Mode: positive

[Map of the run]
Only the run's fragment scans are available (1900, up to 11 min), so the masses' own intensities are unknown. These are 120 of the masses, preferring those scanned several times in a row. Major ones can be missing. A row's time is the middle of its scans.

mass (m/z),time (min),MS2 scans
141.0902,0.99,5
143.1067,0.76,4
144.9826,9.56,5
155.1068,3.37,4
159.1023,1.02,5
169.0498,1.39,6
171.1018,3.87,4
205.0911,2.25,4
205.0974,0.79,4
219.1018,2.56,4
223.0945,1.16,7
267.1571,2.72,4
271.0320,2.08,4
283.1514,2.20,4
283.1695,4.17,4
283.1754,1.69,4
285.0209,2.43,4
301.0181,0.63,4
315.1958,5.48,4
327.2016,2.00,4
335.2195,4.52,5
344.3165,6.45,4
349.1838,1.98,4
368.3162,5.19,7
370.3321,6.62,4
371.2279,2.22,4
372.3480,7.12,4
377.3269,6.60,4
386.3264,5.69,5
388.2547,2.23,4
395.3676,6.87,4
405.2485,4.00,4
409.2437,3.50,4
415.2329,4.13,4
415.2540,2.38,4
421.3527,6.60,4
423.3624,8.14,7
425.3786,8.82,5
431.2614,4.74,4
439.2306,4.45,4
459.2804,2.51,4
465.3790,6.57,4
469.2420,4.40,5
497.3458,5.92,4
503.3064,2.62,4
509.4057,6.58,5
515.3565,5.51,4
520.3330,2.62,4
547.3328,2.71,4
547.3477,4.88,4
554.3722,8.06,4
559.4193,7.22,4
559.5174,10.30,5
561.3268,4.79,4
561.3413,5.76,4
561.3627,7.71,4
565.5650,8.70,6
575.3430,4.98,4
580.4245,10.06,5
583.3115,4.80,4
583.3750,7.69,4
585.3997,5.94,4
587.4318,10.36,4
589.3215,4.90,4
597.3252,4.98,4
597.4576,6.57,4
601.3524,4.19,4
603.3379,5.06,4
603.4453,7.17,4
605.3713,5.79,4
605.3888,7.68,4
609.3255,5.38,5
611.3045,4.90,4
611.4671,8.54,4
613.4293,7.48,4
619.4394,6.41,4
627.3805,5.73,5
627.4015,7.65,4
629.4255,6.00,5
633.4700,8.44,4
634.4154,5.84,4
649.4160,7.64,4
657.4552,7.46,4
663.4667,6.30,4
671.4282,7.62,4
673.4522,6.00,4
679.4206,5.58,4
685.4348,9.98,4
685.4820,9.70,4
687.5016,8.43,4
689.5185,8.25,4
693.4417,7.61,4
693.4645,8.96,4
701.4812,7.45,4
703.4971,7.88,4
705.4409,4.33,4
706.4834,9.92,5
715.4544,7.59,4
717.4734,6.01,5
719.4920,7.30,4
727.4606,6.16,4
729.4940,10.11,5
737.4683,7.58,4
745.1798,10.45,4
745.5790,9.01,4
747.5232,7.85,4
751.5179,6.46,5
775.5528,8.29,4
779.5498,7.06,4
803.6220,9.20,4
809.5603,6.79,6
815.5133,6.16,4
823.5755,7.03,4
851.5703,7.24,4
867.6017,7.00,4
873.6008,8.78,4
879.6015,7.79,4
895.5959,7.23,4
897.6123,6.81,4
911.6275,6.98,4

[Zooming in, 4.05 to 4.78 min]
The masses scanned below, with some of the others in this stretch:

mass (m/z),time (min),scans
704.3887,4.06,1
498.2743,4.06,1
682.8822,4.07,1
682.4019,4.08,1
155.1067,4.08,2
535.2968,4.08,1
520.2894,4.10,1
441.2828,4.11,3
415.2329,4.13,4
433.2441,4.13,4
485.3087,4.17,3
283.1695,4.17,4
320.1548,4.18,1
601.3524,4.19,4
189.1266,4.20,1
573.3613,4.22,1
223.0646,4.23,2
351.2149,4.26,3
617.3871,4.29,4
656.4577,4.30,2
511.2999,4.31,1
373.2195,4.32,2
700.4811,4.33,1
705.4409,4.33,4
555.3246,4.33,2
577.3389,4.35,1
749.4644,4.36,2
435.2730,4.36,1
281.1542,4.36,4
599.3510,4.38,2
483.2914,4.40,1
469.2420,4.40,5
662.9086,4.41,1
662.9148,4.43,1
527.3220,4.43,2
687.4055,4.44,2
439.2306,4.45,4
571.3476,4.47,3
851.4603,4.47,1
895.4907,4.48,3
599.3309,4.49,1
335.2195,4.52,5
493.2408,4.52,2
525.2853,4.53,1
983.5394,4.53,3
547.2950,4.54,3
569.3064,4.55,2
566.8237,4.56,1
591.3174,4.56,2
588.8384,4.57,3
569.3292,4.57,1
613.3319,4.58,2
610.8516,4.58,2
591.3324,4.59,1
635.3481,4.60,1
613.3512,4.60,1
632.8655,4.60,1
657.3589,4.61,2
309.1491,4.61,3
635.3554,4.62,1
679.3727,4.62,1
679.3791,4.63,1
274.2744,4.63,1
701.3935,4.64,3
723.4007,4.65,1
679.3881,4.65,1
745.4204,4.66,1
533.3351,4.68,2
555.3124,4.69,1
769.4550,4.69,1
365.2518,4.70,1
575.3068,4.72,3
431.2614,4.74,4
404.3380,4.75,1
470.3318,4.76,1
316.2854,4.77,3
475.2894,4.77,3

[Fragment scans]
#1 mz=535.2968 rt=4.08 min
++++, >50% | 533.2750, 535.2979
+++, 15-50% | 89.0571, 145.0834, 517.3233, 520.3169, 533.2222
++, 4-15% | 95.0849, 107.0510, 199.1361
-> Low-mass fragments fit 95.0849 C7H11+.

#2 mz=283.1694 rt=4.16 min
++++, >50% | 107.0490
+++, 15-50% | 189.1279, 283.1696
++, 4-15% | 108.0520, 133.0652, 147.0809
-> Composition C19H23O2+; not identified further. Estimated probability 1.00.

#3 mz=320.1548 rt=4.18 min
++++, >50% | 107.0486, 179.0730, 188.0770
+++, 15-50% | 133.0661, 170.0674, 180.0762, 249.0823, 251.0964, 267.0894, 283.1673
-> No confident match or formula.

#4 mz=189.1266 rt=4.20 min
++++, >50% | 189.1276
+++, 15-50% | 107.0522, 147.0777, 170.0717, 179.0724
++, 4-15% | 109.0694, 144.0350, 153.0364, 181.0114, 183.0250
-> Tentative composition C13H17O+. Possibly formed in the source.

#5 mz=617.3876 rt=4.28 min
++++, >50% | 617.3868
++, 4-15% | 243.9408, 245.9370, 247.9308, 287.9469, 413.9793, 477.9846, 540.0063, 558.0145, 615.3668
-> Tentative composition C30H58NaO11+. This scan alone may not settle the call.

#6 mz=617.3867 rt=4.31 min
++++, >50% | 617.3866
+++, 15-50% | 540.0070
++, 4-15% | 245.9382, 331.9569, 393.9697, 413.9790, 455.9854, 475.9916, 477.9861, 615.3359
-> Tentative composition C30H58NaO11+. This scan alone may not settle the call.

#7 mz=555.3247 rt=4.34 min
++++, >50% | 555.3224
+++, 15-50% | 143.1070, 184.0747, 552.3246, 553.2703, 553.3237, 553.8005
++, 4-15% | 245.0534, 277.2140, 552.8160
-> Low-mass fragments fit 143.1070 C8H15O2+.

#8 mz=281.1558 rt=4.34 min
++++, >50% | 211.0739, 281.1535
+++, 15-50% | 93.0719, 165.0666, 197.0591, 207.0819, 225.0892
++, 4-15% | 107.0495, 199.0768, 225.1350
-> Low-mass fragments fit 107.0495 C7H7O+.

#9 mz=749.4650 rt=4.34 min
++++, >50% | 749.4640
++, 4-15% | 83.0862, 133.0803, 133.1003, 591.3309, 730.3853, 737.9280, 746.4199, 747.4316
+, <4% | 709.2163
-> Low-mass fragments fit 83.0862 C6H11+.

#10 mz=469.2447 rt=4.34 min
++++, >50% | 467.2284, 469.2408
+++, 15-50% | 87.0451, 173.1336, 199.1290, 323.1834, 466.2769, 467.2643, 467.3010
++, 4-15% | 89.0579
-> Unassigned.

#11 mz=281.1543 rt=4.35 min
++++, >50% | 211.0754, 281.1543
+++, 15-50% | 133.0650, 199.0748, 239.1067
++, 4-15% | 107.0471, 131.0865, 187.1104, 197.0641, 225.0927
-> Losses from the precursor: C3H6 to 239.1067, C4H8 to 225.0927. Tentative composition C19H21O2+. Estimated probability 0.86.
Possible structures for C19H20O2 [M+H]+ (probability): 4-O-Methylhonokiol, C=CCc1ccc(O)c(-c2ccc(OC)c(CC=C)c2)c1: 33%; C=CCC1=CCC=C(O)C(c2ccc(O)c(CC=C)c2)=C1: 6%; 2-(4-methoxy-3-prop-2-enylphenyl)-6-prop-2-enylphenol, C=CCc1cc(-c2cccc(CC=C)c2O)ccc1OC: 4%; none of these: 57%

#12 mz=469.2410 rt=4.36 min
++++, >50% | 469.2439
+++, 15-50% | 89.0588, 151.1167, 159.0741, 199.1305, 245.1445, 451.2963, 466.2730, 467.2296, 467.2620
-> Tentative composition C22H38NaO9+. This ion alone may not settle the call. Much of the strong signal is not assigned to this ion.

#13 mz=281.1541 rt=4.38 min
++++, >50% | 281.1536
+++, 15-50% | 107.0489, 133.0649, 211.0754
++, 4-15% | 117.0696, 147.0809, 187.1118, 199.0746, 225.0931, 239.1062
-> Losses from the precursor: C4H8 to 225.0931. Ion C19H21O2+, likely [M+H]+ of C19H20O2; structure open. Estimated probability 0.81.
Possible structures for C19H20O2 [M+H]+ (probability): Oc1ccc2cc1Oc1ccc(cc1)CCCC=CCC2: 38%; none of these: 62%

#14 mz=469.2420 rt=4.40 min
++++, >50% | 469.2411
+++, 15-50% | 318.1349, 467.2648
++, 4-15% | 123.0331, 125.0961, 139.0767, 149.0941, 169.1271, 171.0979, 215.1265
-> Tentative composition C22H38NaO9+. This ion alone may not settle the call.

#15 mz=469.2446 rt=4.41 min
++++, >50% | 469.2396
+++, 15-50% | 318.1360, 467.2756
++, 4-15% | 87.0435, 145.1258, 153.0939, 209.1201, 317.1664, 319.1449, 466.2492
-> Low-mass fragments fit 87.0435 C4H7O2+.

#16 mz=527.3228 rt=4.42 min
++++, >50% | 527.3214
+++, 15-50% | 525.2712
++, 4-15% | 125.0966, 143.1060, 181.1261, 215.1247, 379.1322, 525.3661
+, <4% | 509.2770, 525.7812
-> Low-mass fragments fit 125.0966 C8H13O+.

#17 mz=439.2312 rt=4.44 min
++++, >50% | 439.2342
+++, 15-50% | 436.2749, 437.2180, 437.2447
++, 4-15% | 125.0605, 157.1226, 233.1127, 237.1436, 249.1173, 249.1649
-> Low-mass fragments fit 157.1226 C9H17O2+, 125.0605 C7H9O2+.

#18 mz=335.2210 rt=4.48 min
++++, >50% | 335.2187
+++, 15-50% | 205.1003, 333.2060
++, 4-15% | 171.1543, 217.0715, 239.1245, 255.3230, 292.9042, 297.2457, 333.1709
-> Unassigned.

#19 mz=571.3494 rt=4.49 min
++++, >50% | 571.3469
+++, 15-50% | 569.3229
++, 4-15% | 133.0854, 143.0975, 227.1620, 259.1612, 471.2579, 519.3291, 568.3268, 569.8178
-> No confident match or formula.

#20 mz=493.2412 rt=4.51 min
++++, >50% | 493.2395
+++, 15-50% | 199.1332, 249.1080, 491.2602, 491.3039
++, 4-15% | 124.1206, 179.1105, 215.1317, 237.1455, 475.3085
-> Tentative composition C24H38NaO9+. This ion alone may not settle the call.

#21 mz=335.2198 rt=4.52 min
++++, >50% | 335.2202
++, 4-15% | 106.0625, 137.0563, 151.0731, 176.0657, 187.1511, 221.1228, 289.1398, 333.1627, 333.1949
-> Tentative composition C20H31O4+. This scan alone may not settle the call.

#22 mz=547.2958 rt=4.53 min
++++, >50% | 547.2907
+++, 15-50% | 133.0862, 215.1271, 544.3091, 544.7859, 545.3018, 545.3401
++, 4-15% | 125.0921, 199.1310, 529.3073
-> Low-mass fragments fit 133.0862 C6H13O3+. Possible markers: 133.0862 (polyethylene glycol unit).

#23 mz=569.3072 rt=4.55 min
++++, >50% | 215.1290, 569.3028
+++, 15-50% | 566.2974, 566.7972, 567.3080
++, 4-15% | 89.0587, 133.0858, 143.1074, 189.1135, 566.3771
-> Low-mass fragments fit 143.1074 C8H15O2+.

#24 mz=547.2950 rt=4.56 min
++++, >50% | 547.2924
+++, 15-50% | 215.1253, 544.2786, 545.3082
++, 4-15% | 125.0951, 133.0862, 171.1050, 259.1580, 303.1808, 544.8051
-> Low-mass fragments fit 133.0862 C6H13O3+. Possible markers: 133.0862 (polyethylene glycol unit).

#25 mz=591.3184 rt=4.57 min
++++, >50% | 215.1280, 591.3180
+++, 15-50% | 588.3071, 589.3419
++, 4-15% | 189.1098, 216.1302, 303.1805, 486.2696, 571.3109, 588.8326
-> Not annotated.

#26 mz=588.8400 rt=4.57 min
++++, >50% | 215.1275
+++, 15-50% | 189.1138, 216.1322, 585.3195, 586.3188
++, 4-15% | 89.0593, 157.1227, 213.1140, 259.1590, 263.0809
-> Low-mass fragments fit 157.1227 C9H17O2+, 89.0593 C4H9O2+.

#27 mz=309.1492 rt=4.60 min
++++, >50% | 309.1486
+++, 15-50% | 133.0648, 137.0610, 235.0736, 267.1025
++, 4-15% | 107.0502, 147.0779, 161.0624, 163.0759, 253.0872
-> Losses from the precursor: C3H6 to 267.1025, C4H8 to 253.0872. Composition C20H21O3+; not identified further. This scan alone may not settle the call.

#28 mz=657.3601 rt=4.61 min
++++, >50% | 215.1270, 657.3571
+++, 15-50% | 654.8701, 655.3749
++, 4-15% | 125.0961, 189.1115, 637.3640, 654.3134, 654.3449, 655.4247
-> Low-mass fragments fit 125.0961 C8H13O+.

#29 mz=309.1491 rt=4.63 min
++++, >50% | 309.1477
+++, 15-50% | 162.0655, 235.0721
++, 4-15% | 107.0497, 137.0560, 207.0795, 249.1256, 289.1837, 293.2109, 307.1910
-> Composition C20H21O3+; not identified further. This scan alone may not settle the call.

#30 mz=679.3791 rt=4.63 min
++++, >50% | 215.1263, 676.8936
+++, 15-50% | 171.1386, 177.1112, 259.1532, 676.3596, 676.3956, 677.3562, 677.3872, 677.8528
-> Low-mass fragments fit 171.1386 C10H19O2+.

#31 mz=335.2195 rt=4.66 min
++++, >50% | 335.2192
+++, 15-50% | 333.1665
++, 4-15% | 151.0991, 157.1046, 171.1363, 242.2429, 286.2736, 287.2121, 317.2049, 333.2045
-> Tentative composition C18H32NaO4+. This scan alone may not settle the call.

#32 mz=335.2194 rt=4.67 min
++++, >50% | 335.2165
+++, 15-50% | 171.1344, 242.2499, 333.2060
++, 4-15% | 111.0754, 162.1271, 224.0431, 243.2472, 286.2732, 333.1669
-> Unknown.

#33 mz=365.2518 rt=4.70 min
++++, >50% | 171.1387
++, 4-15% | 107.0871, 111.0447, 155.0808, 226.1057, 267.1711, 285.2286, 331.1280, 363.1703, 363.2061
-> Low-mass fragments fit 171.1387 C10H19O2+, 111.0447 C6H7O2+.

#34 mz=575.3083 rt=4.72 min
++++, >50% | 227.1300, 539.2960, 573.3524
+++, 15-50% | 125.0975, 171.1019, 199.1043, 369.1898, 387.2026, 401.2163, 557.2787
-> Tentative composition C28H47O12+. This scan alone may not settle the call.

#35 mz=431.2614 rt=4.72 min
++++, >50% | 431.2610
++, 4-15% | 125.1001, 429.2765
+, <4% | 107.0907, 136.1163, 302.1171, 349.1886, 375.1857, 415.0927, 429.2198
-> Composition C20H40NaO8+; not identified further. This ion alone may not settle the call.

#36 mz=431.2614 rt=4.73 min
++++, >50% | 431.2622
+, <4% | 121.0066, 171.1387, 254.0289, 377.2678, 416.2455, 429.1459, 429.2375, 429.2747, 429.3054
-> Composition C20H40NaO8+; not identified further. This ion alone may not settle the call.

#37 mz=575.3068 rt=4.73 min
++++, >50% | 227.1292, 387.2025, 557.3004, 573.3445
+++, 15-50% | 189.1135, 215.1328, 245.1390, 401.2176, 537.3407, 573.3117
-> Tentative composition C28H47O12+. This scan alone may not settle the call.

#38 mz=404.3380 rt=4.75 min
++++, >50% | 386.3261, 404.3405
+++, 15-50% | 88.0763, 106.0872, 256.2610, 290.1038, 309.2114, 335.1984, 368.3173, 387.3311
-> Losses from the precursor: 2 H2O to 368.3173. Low-mass fragments fit 106.0872 C4H12NO2+, 88.0763 C4H10NO+. Ranked ion formulas (unconfirmed): C22H46NO5+ 0.76. The first would be C22H45NO5 as [M+H]+.

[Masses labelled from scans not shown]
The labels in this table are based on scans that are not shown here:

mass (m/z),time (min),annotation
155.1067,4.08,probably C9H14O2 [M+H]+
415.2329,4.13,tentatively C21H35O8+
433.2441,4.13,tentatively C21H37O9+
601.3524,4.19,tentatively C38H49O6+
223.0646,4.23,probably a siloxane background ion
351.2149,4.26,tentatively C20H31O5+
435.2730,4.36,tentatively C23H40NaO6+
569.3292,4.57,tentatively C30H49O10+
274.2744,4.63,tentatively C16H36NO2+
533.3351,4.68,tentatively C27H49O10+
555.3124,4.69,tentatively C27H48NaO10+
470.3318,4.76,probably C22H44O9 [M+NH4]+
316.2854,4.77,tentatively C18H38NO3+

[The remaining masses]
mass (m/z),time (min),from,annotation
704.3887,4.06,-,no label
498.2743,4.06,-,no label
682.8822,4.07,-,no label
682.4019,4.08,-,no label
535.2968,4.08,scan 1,no label
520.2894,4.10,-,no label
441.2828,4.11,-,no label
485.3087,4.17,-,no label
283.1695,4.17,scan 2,C19H23O2+
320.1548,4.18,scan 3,no label
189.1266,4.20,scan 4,tentatively C13H17O+
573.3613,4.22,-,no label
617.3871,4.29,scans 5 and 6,tentatively C30H58NaO11+
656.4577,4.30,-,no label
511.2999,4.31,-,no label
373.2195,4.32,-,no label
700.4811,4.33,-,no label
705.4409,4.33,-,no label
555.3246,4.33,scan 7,no label
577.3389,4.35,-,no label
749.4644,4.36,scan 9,no label
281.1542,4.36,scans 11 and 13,probably C19H20O2 [M+H]+
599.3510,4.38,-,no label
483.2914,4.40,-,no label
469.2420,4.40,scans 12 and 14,tentatively C22H38NaO9+ (the spectrum may be mixed)
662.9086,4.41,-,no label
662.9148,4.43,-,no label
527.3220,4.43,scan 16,no label
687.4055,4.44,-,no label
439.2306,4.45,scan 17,no label
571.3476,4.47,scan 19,no label
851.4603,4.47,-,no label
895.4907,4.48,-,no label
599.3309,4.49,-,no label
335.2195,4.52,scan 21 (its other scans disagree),tentatively C20H31O4+
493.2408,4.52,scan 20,tentatively C24H38NaO9+
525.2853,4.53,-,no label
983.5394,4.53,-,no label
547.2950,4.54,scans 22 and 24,no label
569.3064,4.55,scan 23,no label
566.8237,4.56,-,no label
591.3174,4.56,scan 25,no label
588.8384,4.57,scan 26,no label
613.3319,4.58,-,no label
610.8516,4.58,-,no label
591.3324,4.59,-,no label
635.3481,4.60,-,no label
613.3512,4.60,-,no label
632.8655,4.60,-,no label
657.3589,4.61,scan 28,no label
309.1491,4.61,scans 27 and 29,probably C20H21O3+
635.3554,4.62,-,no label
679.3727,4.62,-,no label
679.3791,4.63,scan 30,no label
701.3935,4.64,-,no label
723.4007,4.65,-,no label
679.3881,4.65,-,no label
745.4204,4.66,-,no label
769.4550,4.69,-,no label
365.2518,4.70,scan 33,no label
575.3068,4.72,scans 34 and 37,tentatively C28H47O12+
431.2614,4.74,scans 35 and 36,probably C20H40NaO8+
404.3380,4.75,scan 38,no label
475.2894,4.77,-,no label